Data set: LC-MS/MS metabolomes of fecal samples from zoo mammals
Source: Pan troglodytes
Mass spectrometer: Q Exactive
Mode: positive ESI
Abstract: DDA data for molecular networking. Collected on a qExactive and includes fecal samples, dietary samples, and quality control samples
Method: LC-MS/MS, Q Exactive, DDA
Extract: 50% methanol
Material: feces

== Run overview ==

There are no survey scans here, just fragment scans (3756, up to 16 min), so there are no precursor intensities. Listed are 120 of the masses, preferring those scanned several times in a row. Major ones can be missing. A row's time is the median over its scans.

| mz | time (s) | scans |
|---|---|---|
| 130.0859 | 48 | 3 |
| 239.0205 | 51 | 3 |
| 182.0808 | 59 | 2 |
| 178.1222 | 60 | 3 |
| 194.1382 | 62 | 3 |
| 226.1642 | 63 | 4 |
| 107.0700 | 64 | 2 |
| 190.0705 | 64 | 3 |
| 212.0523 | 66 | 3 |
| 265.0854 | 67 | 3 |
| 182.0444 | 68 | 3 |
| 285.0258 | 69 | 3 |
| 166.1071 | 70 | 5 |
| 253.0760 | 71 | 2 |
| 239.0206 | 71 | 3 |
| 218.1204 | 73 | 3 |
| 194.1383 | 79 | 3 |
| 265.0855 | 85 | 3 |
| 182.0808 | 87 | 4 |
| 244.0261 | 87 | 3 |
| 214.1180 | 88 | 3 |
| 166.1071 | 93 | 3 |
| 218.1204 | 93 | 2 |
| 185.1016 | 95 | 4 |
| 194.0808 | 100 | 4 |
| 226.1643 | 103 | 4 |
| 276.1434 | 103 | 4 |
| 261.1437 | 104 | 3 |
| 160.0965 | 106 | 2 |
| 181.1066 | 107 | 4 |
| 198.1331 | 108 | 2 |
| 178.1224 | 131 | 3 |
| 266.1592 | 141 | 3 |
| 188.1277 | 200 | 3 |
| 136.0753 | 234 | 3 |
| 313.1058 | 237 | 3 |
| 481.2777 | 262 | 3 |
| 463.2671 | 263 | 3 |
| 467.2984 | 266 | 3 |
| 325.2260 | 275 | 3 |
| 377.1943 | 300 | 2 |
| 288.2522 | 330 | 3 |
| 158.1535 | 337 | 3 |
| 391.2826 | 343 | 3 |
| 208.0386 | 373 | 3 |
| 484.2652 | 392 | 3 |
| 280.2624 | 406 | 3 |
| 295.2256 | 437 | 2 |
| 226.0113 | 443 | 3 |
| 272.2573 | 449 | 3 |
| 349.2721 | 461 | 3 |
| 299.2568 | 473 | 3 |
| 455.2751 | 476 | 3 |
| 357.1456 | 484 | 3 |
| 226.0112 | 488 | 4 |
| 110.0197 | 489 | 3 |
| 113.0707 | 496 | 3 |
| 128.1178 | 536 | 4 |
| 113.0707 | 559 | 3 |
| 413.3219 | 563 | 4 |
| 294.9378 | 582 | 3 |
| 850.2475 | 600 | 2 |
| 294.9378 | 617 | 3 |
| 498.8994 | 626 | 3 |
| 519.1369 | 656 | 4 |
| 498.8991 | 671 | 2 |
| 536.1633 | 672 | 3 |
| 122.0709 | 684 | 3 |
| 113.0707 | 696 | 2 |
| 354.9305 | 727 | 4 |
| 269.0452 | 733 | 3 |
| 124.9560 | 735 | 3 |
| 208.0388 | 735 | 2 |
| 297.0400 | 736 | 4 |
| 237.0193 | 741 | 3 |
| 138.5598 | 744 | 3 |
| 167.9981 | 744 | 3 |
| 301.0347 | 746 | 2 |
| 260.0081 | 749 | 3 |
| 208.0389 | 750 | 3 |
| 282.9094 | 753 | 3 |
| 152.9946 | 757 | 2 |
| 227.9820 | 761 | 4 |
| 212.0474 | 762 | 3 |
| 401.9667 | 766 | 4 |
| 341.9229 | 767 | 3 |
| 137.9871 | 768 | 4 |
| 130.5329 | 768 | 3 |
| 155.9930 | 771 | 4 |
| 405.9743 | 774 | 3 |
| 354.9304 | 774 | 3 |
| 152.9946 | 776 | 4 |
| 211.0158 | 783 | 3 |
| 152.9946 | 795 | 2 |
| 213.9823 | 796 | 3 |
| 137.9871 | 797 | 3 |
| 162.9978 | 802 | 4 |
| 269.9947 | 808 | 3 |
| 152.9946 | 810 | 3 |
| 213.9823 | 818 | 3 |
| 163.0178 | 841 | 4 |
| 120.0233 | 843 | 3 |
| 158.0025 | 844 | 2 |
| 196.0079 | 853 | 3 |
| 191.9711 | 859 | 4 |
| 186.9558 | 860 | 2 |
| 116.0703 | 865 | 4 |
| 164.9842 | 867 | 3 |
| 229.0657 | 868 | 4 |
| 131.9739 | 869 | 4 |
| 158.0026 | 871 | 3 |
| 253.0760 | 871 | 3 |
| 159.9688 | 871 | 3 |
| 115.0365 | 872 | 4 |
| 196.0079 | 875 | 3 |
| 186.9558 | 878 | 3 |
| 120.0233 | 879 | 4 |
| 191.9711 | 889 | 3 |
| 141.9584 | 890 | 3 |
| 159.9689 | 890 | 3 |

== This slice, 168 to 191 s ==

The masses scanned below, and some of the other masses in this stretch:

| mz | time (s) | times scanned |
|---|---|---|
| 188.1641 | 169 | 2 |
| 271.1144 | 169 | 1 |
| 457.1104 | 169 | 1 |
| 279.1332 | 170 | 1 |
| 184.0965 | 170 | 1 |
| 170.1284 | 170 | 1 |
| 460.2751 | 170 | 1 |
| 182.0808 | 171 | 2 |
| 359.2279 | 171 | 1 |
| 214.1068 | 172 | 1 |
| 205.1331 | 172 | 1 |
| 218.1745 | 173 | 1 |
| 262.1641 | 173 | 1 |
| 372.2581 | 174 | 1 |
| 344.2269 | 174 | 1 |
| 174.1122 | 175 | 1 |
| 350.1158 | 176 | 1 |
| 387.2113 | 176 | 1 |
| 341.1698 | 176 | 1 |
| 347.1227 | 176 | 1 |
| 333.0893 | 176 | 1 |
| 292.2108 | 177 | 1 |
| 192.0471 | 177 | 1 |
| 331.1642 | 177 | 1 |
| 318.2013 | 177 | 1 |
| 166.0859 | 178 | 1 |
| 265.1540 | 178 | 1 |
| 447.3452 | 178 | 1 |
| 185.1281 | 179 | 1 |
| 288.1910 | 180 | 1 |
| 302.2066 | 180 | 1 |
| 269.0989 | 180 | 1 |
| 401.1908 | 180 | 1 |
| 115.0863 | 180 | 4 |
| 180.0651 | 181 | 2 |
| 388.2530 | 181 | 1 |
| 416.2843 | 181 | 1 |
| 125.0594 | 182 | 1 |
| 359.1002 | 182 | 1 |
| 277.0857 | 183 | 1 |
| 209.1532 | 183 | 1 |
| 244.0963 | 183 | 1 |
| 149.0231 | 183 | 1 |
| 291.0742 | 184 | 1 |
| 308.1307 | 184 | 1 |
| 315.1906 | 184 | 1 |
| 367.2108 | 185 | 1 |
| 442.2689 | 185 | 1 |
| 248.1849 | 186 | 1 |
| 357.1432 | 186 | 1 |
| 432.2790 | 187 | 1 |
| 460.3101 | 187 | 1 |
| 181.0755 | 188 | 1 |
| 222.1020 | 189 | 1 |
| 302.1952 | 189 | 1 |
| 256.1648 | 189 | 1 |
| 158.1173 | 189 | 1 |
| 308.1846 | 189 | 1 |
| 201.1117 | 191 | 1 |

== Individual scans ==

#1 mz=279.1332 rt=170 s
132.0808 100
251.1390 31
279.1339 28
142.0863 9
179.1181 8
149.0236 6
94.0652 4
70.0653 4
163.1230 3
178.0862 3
Composition C14H19N2O4+; not identified further.
Peak formulas, by exact mass:
- 94.0652 C6H8N+
- 132.0808 C9H10N+
- 142.0863 C7H12NO2+
- 149.0236 C8H5O3+
- 179.1181 C10H15N2O+
- 251.1390 C13H19N2O3+
- 279.1339 C14H19N2O4+ (precursor)

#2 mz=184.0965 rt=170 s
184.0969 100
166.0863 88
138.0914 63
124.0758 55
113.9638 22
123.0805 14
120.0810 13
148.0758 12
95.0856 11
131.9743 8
Ion C9H14NO3+, likely [M+H]+ of C9H13NO3; structure open.
Peak formulas, by exact mass:
- 95.0856 C7H11+
- 120.0810 C8H10N+
- 123.0805 C8H11O+
- 124.0758 C7H10NO+
- 138.0914 C8H12NO+
- 148.0758 C9H10NO+
- 166.0863 C9H12NO2+
- 184.0969 C9H14NO3+ (precursor)

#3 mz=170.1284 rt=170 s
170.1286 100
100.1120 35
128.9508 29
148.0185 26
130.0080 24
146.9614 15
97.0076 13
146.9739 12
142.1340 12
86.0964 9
Best ion formula, uncertain: C8H16N3O+. The call may need more than this one scan.

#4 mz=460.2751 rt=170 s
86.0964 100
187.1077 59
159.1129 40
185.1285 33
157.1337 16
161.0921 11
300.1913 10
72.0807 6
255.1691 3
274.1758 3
Ion C20H38N5O7+, likely [M+H]+ of C20H37N5O7; structure open. Likely class: Carboxylic acids and derivatives.
Peak formulas, by exact mass:
- 72.0807 C4H10N+
- 86.0964 C5H12N+
- 157.1337 C8H17N2O+
- 159.1129 C7H15N2O2+
- 161.0921 C6H13N2O3+
- 185.1285 C9H17N2O2+
- 187.1077 C8H15N2O3+
- 300.1913 C14H26N3O4+
Candidates for C20H37N5O7 [M+H]+, with the chance of each:
- CCC(C)C(NC(=O)C(NC(=O)C(N)CO)C(C)C)C(=O)NC(C)C(=O)NC(C)C(=O)O (in silico): 0.11
- something else: 0.89

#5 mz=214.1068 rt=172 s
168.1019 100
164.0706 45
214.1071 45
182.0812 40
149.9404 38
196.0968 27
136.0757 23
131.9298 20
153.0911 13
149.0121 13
Ion C10H16NO4+, likely [M+H]+ of C10H15NO4; structure open.
Peak formulas, by exact mass:
- 136.0757 C8H10NO+
- 153.0911 C9H13O2+
- 164.0706 C9H10NO2+
- 168.1019 C9H14NO2+
- 182.0812 C9H12NO3+
- 196.0968 C10H14NO3+
- 214.1071 C10H16NO4+ (precursor)
Candidates for C10H15NO4 [M+H]+, with the chance of each:
- kainic acid, C=C(C)C1CNC(C(=O)O)C1CC(=O)O: 0.18
- CC1(C)OC(=O)CC2C(C(=O)O)NCC21: 0.04
- something else: 0.78

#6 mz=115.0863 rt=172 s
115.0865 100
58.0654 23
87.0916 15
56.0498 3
[M+H]+ of C5H10N2O; best candidate, uncertain: 1,3-Dimethyl-2-imidazolidinone, CN1CCN(C)C1=O.
Peak formulas, by exact mass:
- 56.0498 C3H6N+
- 58.0654 C3H8N+
- 87.0916 C4H11N2+
- 115.0865 C5H11N2O+ (precursor)
Candidates for C5H10N2O [M+H]+, with the chance of each:
- 1,3-Dimethyl-2-imidazolidinone, CN1CCN(C)C1=O: 0.68
- 1-methylpiperazin-2-one, CN1CCNCC1=O: 0.07
- something else: 0.25

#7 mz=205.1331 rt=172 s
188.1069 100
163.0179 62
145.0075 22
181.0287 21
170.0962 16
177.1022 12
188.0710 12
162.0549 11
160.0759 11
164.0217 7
Ion C12H17N2O+, likely [M+H]+ of C12H16N2O; structure open.
Peak formulas, by exact mass:
- 160.0759 C10H10NO+
- 170.0962 C12H12N+
- 177.1022 C10H13N2O+
- 188.1069 C12H14NO+

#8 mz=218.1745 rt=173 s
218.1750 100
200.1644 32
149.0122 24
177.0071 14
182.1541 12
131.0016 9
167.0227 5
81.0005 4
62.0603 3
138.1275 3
[M+H]+ of C11H23NO3; best candidate, uncertain: 9-(2-hydroxyethylamino)nonanoic acid, O=C(O)CCCCCCCCNCCO.

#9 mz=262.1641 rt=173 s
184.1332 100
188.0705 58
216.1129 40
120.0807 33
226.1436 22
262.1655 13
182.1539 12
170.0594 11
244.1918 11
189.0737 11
Ion C12H24NO5+, likely [M+H]+ of C12H23NO5; structure open. This scan alone may not settle the call.
Peak formulas, by exact mass:
- 120.0807 C8H10N+
- 182.1539 C11H20NO+
- 184.1332 C10H18NO2+
- 226.1436 C12H20NO3+
- 262.1655 C12H24NO5+ (precursor)

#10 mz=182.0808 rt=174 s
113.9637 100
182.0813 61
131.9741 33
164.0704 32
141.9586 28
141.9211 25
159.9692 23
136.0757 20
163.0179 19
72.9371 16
Best ion formula, uncertain: C9H12NO3+. Some main peaks are unassigned, so the spectrum may be mixed.

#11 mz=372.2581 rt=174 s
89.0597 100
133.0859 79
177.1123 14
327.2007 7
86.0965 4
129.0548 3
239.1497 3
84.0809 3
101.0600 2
Ion C16H38NO8+, likely [M+NH4]+ of C16H34O8; structure open. Likely class: Organooxygen compounds.
Peak formulas, by exact mass:
- 89.0597 C4H9O2+
- 133.0859 C6H13O3+
- 177.1123 C8H17O4+
- 327.2007 C14H31O8+

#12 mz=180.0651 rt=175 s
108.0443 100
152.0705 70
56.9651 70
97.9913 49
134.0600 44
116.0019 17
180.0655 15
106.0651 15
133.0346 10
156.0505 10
Composition C9H10NO3+; not identified further.
Peak formulas, by exact mass:
- 106.0651 C7H8N+
- 108.0443 C6H6NO+
- 134.0600 C8H8NO+
- 152.0705 C8H10NO2+
- 180.0655 C9H10NO3+ (precursor)

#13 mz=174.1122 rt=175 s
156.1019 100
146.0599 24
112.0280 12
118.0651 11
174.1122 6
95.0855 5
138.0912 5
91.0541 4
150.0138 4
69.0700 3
Ion C8H16NO3+, likely [M+H]+ of C8H15NO3; structure open.
Peak formulas, by exact mass:
- 91.0541 C7H7+
- 95.0855 C7H11+
- 138.0912 C8H12NO+
- 156.1019 C8H14NO2+
- 174.1122 C8H16NO3+ (precursor)

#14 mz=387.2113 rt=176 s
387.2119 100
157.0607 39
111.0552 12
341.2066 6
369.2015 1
Best ion formula, uncertain: C18H31N2O7+.
Peak formulas, by exact mass:
- 111.0552 C5H7N2O+
- 157.0607 C6H9N2O3+
- 341.2066 C17H29N2O5+
- 387.2119 C18H31N2O7+ (precursor)

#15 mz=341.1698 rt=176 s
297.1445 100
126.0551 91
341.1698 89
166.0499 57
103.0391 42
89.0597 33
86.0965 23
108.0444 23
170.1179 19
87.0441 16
Composition C16H25N2O6+; not identified further. Likely class: Carboxylic acids and derivatives.
Peak formulas, by exact mass:
- 86.0965 C5H12N+
- 87.0441 C4H7O2+
- 89.0597 C4H9O2+
- 103.0391 C4H7O3+
- 108.0444 C6H6NO+
- 126.0551 C6H8NO2+
- 166.0499 C8H8NO3+
- 170.1179 C9H16NO2+
- 297.1445 C14H21N2O5+
- 341.1698 C16H25N2O6+ (precursor)

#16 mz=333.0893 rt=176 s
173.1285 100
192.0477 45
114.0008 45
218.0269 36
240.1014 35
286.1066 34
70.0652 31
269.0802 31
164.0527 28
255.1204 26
Best ion formula, uncertain: C16H17N2O4S+.
Peak formulas, by exact mass:
- 70.0652 C4H8N+
- 114.0008 C4H4NOS+
- 164.0527 C9H10NS+
- 192.0477 C10H10NOS+
- 218.0269 C11H8NO2S+
- 240.1014 C15H14NO2+
- 269.0802 C16H13O4+
- 286.1066 C16H16NO4+
Candidates for C16H18N2O5S [M+H-H2O]+, with the chance of each:
- CC1(C)SC2C(NC(=O)C(O)c3ccccc3)C(=O)N2C1C(=O)O: 0.10
- something else: 0.90

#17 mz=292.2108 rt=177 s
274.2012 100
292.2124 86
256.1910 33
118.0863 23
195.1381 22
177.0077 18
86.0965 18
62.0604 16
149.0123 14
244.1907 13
Composition C14H30NO5+; not identified further.
Peak formulas, by exact mass:
- 62.0604 C2H8NO+
- 86.0965 C5H12N+
- 118.0863 C5H12NO2+
- 195.1381 C12H19O2+
- 244.1907 C13H26NO3+
- 256.1910 C14H26NO3+
- 274.2012 C14H28NO4+
- 292.2124 C14H30NO5+ (precursor)

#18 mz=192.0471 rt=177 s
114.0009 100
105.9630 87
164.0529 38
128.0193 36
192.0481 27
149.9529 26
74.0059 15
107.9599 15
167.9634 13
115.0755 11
Best ion formula, uncertain: C10H10NOS+. The call may need more than this one scan.

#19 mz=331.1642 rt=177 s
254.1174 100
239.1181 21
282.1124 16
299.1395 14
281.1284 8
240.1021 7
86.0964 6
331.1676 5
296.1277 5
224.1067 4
Ion C18H23N2O4+, likely [M+H]+ of C18H22N2O4; structure open.
Peak formulas, by exact mass:
- 86.0964 C5H12N+
- 239.1181 C15H15N2O+
- 240.1021 C15H14NO2+
- 254.1174 C16H16NO2+
- 281.1284 C17H17N2O2+
- 282.1124 C17H16NO3+
- 296.1277 C18H18NO3+
- 299.1395 C17H19N2O3+
- 331.1676 C18H23N2O4+ (precursor)

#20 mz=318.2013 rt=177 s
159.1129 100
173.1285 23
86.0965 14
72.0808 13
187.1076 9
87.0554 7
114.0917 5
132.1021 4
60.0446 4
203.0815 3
Ion C14H28N3O5+, likely [M+H]+ of C14H27N3O5; structure open. Likely class: Carboxylic acids and derivatives.
Peak formulas, by exact mass:
- 72.0808 C4H10N+
- 86.0965 C5H12N+
- 87.0554 C3H7N2O+
- 114.0917 C6H12NO+
- 132.1021 C6H14NO2+
- 159.1129 C7H15N2O2+
- 173.1285 C8H17N2O2+
- 187.1076 C8H15N2O3+
Candidates for C14H27N3O5 [M+H]+, with the chance of each:
- Ser-Val-Ile, CCC(C)C(NC(=O)C(NC(=O)C(N)CO)C(C)C)C(=O)O: 0.20
- Ser-Val-Leu, CC(C)CC(NC(=O)C(NC(=O)C(N)CO)C(C)C)C(=O)O: 0.15
- Ser-Leu-Val, CC(C)CC(NC(=O)C(N)CO)C(=O)NC(C(=O)O)C(C)C: 0.07
- something else: 0.58

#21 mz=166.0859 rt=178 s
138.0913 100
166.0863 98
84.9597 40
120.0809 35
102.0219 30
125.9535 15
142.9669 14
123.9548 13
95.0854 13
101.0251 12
Best ion formula, uncertain: C9H12NO2+. Possibly formed in the source.
Peak formulas, by exact mass:
- 95.0854 C7H11+
- 120.0809 C8H10N+
- 138.0913 C8H12NO+
- 166.0863 C9H12NO2+ (precursor)

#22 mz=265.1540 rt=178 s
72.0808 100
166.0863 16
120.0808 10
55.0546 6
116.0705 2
Likely Valylphenylalanine, CC(C)C(N)C(=O)NC(Cc1ccccc1)C(=O)O or a close isomer (C14H20N2O3, [M+H]+). Likely class: Carboxylic acids and derivatives.
Peak formulas, by exact mass:
- 55.0546 C4H7+
- 72.0808 C4H10N+
- 120.0808 C8H10N+
- 166.0863 C9H12NO2+

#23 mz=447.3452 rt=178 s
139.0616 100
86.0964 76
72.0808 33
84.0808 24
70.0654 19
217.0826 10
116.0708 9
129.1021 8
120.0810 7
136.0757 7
By mass alone: 139.0616 C5H7N4O+, 136.0757 C8H10NO+, 129.1021 C6H13N2O+, 120.0810 C8H10N+, 116.0708 C5H10NO2+, 86.0964 C5H12N+, 84.0808 C5H10N+, 72.0808 C4H10N+, 70.0654 C4H8N+. Possible markers: 86.0964 (leucine or isoleucine immonium), 84.0808 (lysine or pipecolate immonium), 70.0654 (proline immonium). No formula scored well. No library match.

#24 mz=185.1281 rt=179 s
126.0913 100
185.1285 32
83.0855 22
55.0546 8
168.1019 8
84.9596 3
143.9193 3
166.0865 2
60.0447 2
Composition C9H17N2O2+; not identified further.
Peak formulas, by exact mass:
- 55.0546 C4H7+
- 83.0855 C6H11+
- 126.0913 C7H12NO+
- 168.1019 C9H14NO2+
- 185.1285 C9H17N2O2+ (precursor)

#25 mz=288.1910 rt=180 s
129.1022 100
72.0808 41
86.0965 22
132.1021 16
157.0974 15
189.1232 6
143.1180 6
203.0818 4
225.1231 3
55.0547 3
Ion C13H26N3O4+, likely [M+H]+ of C13H25N3O4; structure open. Likely class: Carboxylic acids and derivatives.
Peak formulas, by exact mass:
- 72.0808 C4H10N+
- 86.0965 C5H12N+
- 129.1022 C6H13N2O+
- 132.1021 C6H14NO2+
- 143.1180 C7H15N2O+
- 157.0974 C7H13N2O2+
- 189.1232 C8H17N2O3+
Candidates for C13H25N3O4 [M+H]+, with the chance of each:
- Gly-Val-Leu, CC(C)CC(NC(=O)C(NC(=O)CN)C(C)C)C(=O)O: 0.32
- Gly-Val-Ile, CCC(C)C(NC(=O)C(NC(=O)CN)C(C)C)C(=O)O: 0.07
- something else: 0.61

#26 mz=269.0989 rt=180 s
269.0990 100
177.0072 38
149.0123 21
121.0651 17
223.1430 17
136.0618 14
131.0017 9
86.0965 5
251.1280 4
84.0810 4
By mass alone: 136.0618 C5H6N5+. Possible markers: 136.0618 (protonated adenine). No formula scored well. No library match.

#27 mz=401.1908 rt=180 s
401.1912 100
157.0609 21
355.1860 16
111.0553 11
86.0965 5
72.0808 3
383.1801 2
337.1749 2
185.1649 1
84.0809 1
Best ion formula, uncertain: C18H29N2O8+.
Peak formulas, by exact mass:
- 72.0808 C4H10N+
- 84.0809 C5H10N+
- 86.0965 C5H12N+
- 111.0553 C5H7N2O+
- 157.0609 C6H9N2O3+
- 185.1649 C10H21N2O+
- 337.1749 C17H25N2O5+
- 355.1860 C17H27N2O6+
- 383.1801 C18H27N2O7+
- 401.1912 C18H29N2O8+ (precursor)

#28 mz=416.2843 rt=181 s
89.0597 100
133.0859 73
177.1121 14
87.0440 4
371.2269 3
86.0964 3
Ion C18H42NO9+, likely [M+NH4]+ of C18H38O9; structure open. Likely class: Organooxygen compounds.
Peak formulas, by exact mass:
- 89.0597 C4H9O2+
- 133.0859 C6H13O3+
- 177.1121 C8H17O4+
Candidates for C18H38O9 [M+NH4]+, with the chance of each:
- 3,6,9,12,15,18,21,24-octaoxahexacosan-1-ol, CCOCCOCCOCCOCCOCCOCCOCCOCCO: 0.41
- something else: 0.59

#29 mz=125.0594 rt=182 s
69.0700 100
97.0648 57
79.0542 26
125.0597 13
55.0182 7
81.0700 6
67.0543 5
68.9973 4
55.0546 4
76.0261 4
Composition C7H9O2+; not identified further.
Peak formulas, by exact mass:
- 55.0182 C3H3O+
- 55.0546 C4H7+
- 67.0543 C5H7+
- 68.9973 C3HO2+
- 69.0700 C5H9+
- 79.0542 C6H7+
- 81.0700 C6H9+
- 97.0648 C6H9O+
- 125.0597 C7H9O2+ (precursor)

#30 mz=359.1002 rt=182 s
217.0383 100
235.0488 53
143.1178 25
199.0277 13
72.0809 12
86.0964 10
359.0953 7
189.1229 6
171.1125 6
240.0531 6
By mass alone: 171.1125 C8H15N2O2+, 143.1178 C7H15N2O+, 86.0964 C5H12N+, 72.0809 C4H10N+. Candidate ion formulas, none certain: C13H19N4O6S+, score 0.13. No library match.

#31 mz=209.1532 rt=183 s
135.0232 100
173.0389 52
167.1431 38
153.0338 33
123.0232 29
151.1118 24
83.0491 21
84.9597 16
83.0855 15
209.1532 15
Best ion formula, uncertain: C13H21O2+.

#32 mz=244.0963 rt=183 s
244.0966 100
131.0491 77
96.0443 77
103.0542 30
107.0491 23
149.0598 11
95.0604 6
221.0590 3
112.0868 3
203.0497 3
Composition C14H14NO3+; not identified further. Likely class: Phenylpropanoic acids.
Peak formulas, by exact mass:
- 96.0443 C5H6NO+
- 103.0542 C8H7+
- 107.0491 C7H7O+
- 131.0491 C9H7O+
- 149.0598 C9H9O2+
- 244.0966 C14H14NO3+ (precursor)

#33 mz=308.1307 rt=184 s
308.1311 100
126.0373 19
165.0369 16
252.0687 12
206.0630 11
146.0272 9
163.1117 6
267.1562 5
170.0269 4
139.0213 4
Formula only (level 4): C16H21NO3S, [M+H]+.
Peak formulas, by exact mass:
- 126.0373 C6H8NS+
- 139.0213 C7H7OS+
- 146.0272 C5H8NO2S+
- 163.1117 C11H15O+
- 165.0369 C9H9OS+
- 170.0269 C7H8NO2S+
- 206.0630 C11H12NOS+
- 252.0687 C12H14NO3S+
- 308.1311 C16H22NO3S+ (precursor)

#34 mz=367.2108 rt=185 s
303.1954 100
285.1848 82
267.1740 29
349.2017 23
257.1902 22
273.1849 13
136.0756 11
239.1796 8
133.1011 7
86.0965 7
Ion C20H31O6+, likely [M+H]+ of C20H30O6; structure open.
Peak formulas, by exact mass:
- 133.1011 C10H13+
- 239.1796 C18H23+
- 257.1902 C18H25O+
- 267.1740 C19H23O+
- 273.1849 C18H25O2+
- 285.1848 C19H25O2+
- 303.1954 C19H27O3+
- 349.2017 C20H29O5+

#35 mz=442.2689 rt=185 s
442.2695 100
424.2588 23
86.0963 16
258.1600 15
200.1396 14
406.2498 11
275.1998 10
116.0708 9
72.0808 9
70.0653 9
Ion C25H36N3O4+, likely [M+H]+ of C25H35N3O4; structure open.
Peak formulas, by exact mass:
- 70.0653 C4H8N+
- 72.0808 C4H10N+
- 86.0963 C5H12N+
- 116.0708 C5H10NO2+
- 200.1396 C9H18N3O2+
- 258.1600 C15H20N3O+
- 275.1998 C18H27O2+
- 406.2498 C25H32N3O2+
- 424.2588 C25H34N3O3+
- 442.2695 C25H36N3O4+ (precursor)

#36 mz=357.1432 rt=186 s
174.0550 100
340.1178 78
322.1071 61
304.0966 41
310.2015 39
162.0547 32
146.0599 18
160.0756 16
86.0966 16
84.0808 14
Composition C19H21N2O5+; not identified further.
Peak formulas, by exact mass:
- 84.0808 C5H10N+
- 86.0966 C5H12N+
- 146.0599 C9H8NO+
- 160.0756 C10H10NO+
- 162.0547 C9H8NO2+
- 174.0550 C10H8NO2+
- 304.0966 C19H14NO3+
- 322.1071 C19H16NO4+
- 340.1178 C19H18NO5+

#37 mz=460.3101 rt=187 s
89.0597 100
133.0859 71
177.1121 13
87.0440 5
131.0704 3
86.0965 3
Ion C20H46NO10+, likely [M+NH4]+ of C20H42O10; structure open. Likely class: Organooxygen compounds.
Peak formulas, by exact mass:
- 87.0440 C4H7O2+
- 89.0597 C4H9O2+
- 133.0859 C6H13O3+
- 177.1121 C8H17O4+
Candidates for C20H42O10 [M+NH4]+, with the chance of each:
- OCCOCCOCCOCCOCCCCOCCOCCOCCOCCO: 0.48
- PEG-10EO, CCOCCOCCOCCOCCOCCOCCOCCOCCOCCO: 0.08
- something else: 0.44

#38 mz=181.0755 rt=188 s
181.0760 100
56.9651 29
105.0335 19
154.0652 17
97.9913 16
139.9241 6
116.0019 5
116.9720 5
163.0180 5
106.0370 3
Likely calcium adduct ion: CaC6H13N4+.

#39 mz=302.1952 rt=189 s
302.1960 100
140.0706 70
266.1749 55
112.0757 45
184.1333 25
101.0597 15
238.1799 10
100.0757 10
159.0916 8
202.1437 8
Ion C15H28NO5+, likely [M+H]+ of C15H27NO5; structure open.
Peak formulas, by exact mass:
- 100.0757 C5H10NO+
- 101.0597 C5H9O2+
- 112.0757 C6H10NO+
- 140.0706 C7H10NO2+
- 184.1333 C10H18NO2+
- 202.1437 C10H20NO3+
- 238.1799 C14H24NO2+
- 266.1749 C15H24NO3+
- 302.1960 C15H28NO5+ (precursor)

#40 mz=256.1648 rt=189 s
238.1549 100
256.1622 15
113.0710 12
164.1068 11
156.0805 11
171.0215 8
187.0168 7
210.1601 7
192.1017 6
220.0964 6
Best ion formula, uncertain: C12H22N3O3+.
Peak formulas, by exact mass:
- 113.0710 C5H9N2O+
- 156.0805 C11H10N+
- 164.1068 C10H14NO+
- 192.1017 C11H14NO2+
- 210.1601 C11H20N3O+
- 238.1549 C12H20N3O2+

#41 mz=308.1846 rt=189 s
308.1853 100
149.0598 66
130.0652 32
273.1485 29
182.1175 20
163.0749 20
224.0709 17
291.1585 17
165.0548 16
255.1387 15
Composition C17H26NO4+; not identified further.
Peak formulas, by exact mass:
- 130.0652 C9H8N+
- 149.0598 C9H9O2+
- 163.0749 C10H11O2+
- 165.0548 C9H9O3+
- 182.1175 C10H16NO2+
- 255.1387 C17H19O2+
- 273.1485 C17H21O3+
- 291.1585 C17H23O4+
- 308.1853 C17H26NO4+ (precursor)

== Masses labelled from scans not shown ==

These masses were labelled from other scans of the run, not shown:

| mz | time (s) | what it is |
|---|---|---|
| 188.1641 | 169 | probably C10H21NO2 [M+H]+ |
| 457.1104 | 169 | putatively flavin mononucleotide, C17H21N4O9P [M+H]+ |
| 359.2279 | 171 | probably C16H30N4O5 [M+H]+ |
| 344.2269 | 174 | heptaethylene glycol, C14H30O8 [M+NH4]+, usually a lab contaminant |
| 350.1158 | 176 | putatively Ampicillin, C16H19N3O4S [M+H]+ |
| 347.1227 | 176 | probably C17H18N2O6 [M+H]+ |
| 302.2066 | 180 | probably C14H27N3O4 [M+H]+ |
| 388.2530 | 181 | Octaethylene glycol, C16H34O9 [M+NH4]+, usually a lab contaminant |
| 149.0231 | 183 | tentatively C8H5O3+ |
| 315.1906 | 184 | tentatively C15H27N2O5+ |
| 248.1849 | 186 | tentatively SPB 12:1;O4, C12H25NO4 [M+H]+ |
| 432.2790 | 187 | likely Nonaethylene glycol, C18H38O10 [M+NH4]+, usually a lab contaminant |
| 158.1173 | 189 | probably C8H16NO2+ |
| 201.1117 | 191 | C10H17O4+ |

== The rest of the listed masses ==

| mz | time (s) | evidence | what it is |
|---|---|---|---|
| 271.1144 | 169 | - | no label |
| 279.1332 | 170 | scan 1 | C14H19N2O4+ |
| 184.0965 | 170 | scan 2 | probably C9H13NO3 [M+H]+ |
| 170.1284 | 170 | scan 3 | tentatively C8H16N3O+ |
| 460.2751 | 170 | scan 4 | probably C20H37N5O7 [M+H]+ |
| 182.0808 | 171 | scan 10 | tentatively C9H12NO3+ (the spectrum may be mixed) |
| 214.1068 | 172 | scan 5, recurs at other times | probably C10H15NO4 [M+H]+ (perhaps background, or a peak's tail) |
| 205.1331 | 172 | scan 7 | probably C12H16N2O [M+H]+ |
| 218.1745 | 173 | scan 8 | tentatively 9-(2-hydroxyethylamino)nonanoic acid, C11H23NO3 [M+H]+ |
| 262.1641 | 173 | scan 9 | probably C12H23NO5 [M+H]+ |
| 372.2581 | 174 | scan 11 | probably C16H34O8 [M+NH4]+, in a PEG-type series, so probably a contaminant |
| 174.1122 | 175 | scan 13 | probably C8H15NO3 [M+H]+ |
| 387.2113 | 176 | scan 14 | tentatively C18H31N2O7+ |
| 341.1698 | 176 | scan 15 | C16H25N2O6+ |
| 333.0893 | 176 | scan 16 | tentatively C16H17N2O4S+ |
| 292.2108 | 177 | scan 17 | C14H30NO5+ |
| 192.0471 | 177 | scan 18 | tentatively C10H10NOS+ |
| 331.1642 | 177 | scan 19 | probably C18H22N2O4 [M+H]+ |
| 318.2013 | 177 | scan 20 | probably C14H27N3O5 [M+H]+ |
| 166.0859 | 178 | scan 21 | tentatively C9H12NO2+ |
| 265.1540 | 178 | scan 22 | likely Valylphenylalanine or an isomer, C14H20N2O3 [M+H]+ |
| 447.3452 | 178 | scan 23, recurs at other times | no label (perhaps background, or a peak's tail) |
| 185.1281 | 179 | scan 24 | C9H17N2O2+ |
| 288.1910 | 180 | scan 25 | probably C13H25N3O4 [M+H]+ |
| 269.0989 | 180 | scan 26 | no label |
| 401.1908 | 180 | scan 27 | tentatively C18H29N2O8+ |
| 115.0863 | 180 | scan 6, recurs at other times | tentatively 1,3-Dimethyl-2-imidazolidinone, C5H10N2O [M+H]+ (perhaps background, or a peak's tail) |
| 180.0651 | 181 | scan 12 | C9H10NO3+ |
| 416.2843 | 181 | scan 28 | probably C18H38O9 [M+NH4]+, in a PEG-type series, so probably a contaminant |
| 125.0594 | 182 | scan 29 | C7H9O2+ |
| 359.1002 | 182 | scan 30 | no label |
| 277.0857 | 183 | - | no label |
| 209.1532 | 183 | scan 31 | tentatively C13H21O2+ |
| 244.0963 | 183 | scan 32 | C14H14NO3+ |
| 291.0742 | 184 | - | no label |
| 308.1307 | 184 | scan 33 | probably C16H21NO3S [M+H]+ |
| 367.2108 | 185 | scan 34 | probably C20H30O6 [M+H]+ |
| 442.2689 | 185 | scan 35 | probably C25H35N3O4 [M+H]+ |
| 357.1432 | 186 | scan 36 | C19H21N2O5+ |
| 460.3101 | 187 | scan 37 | probably C20H42O10 [M+NH4]+, in a PEG-type series, so probably a contaminant |
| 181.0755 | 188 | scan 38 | probably a calcium adduct ion |
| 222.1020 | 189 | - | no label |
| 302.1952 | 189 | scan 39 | probably C15H27NO5 [M+H]+ |
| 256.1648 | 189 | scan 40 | tentatively C12H22N3O3+ |
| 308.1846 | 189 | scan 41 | C17H26NO4+ |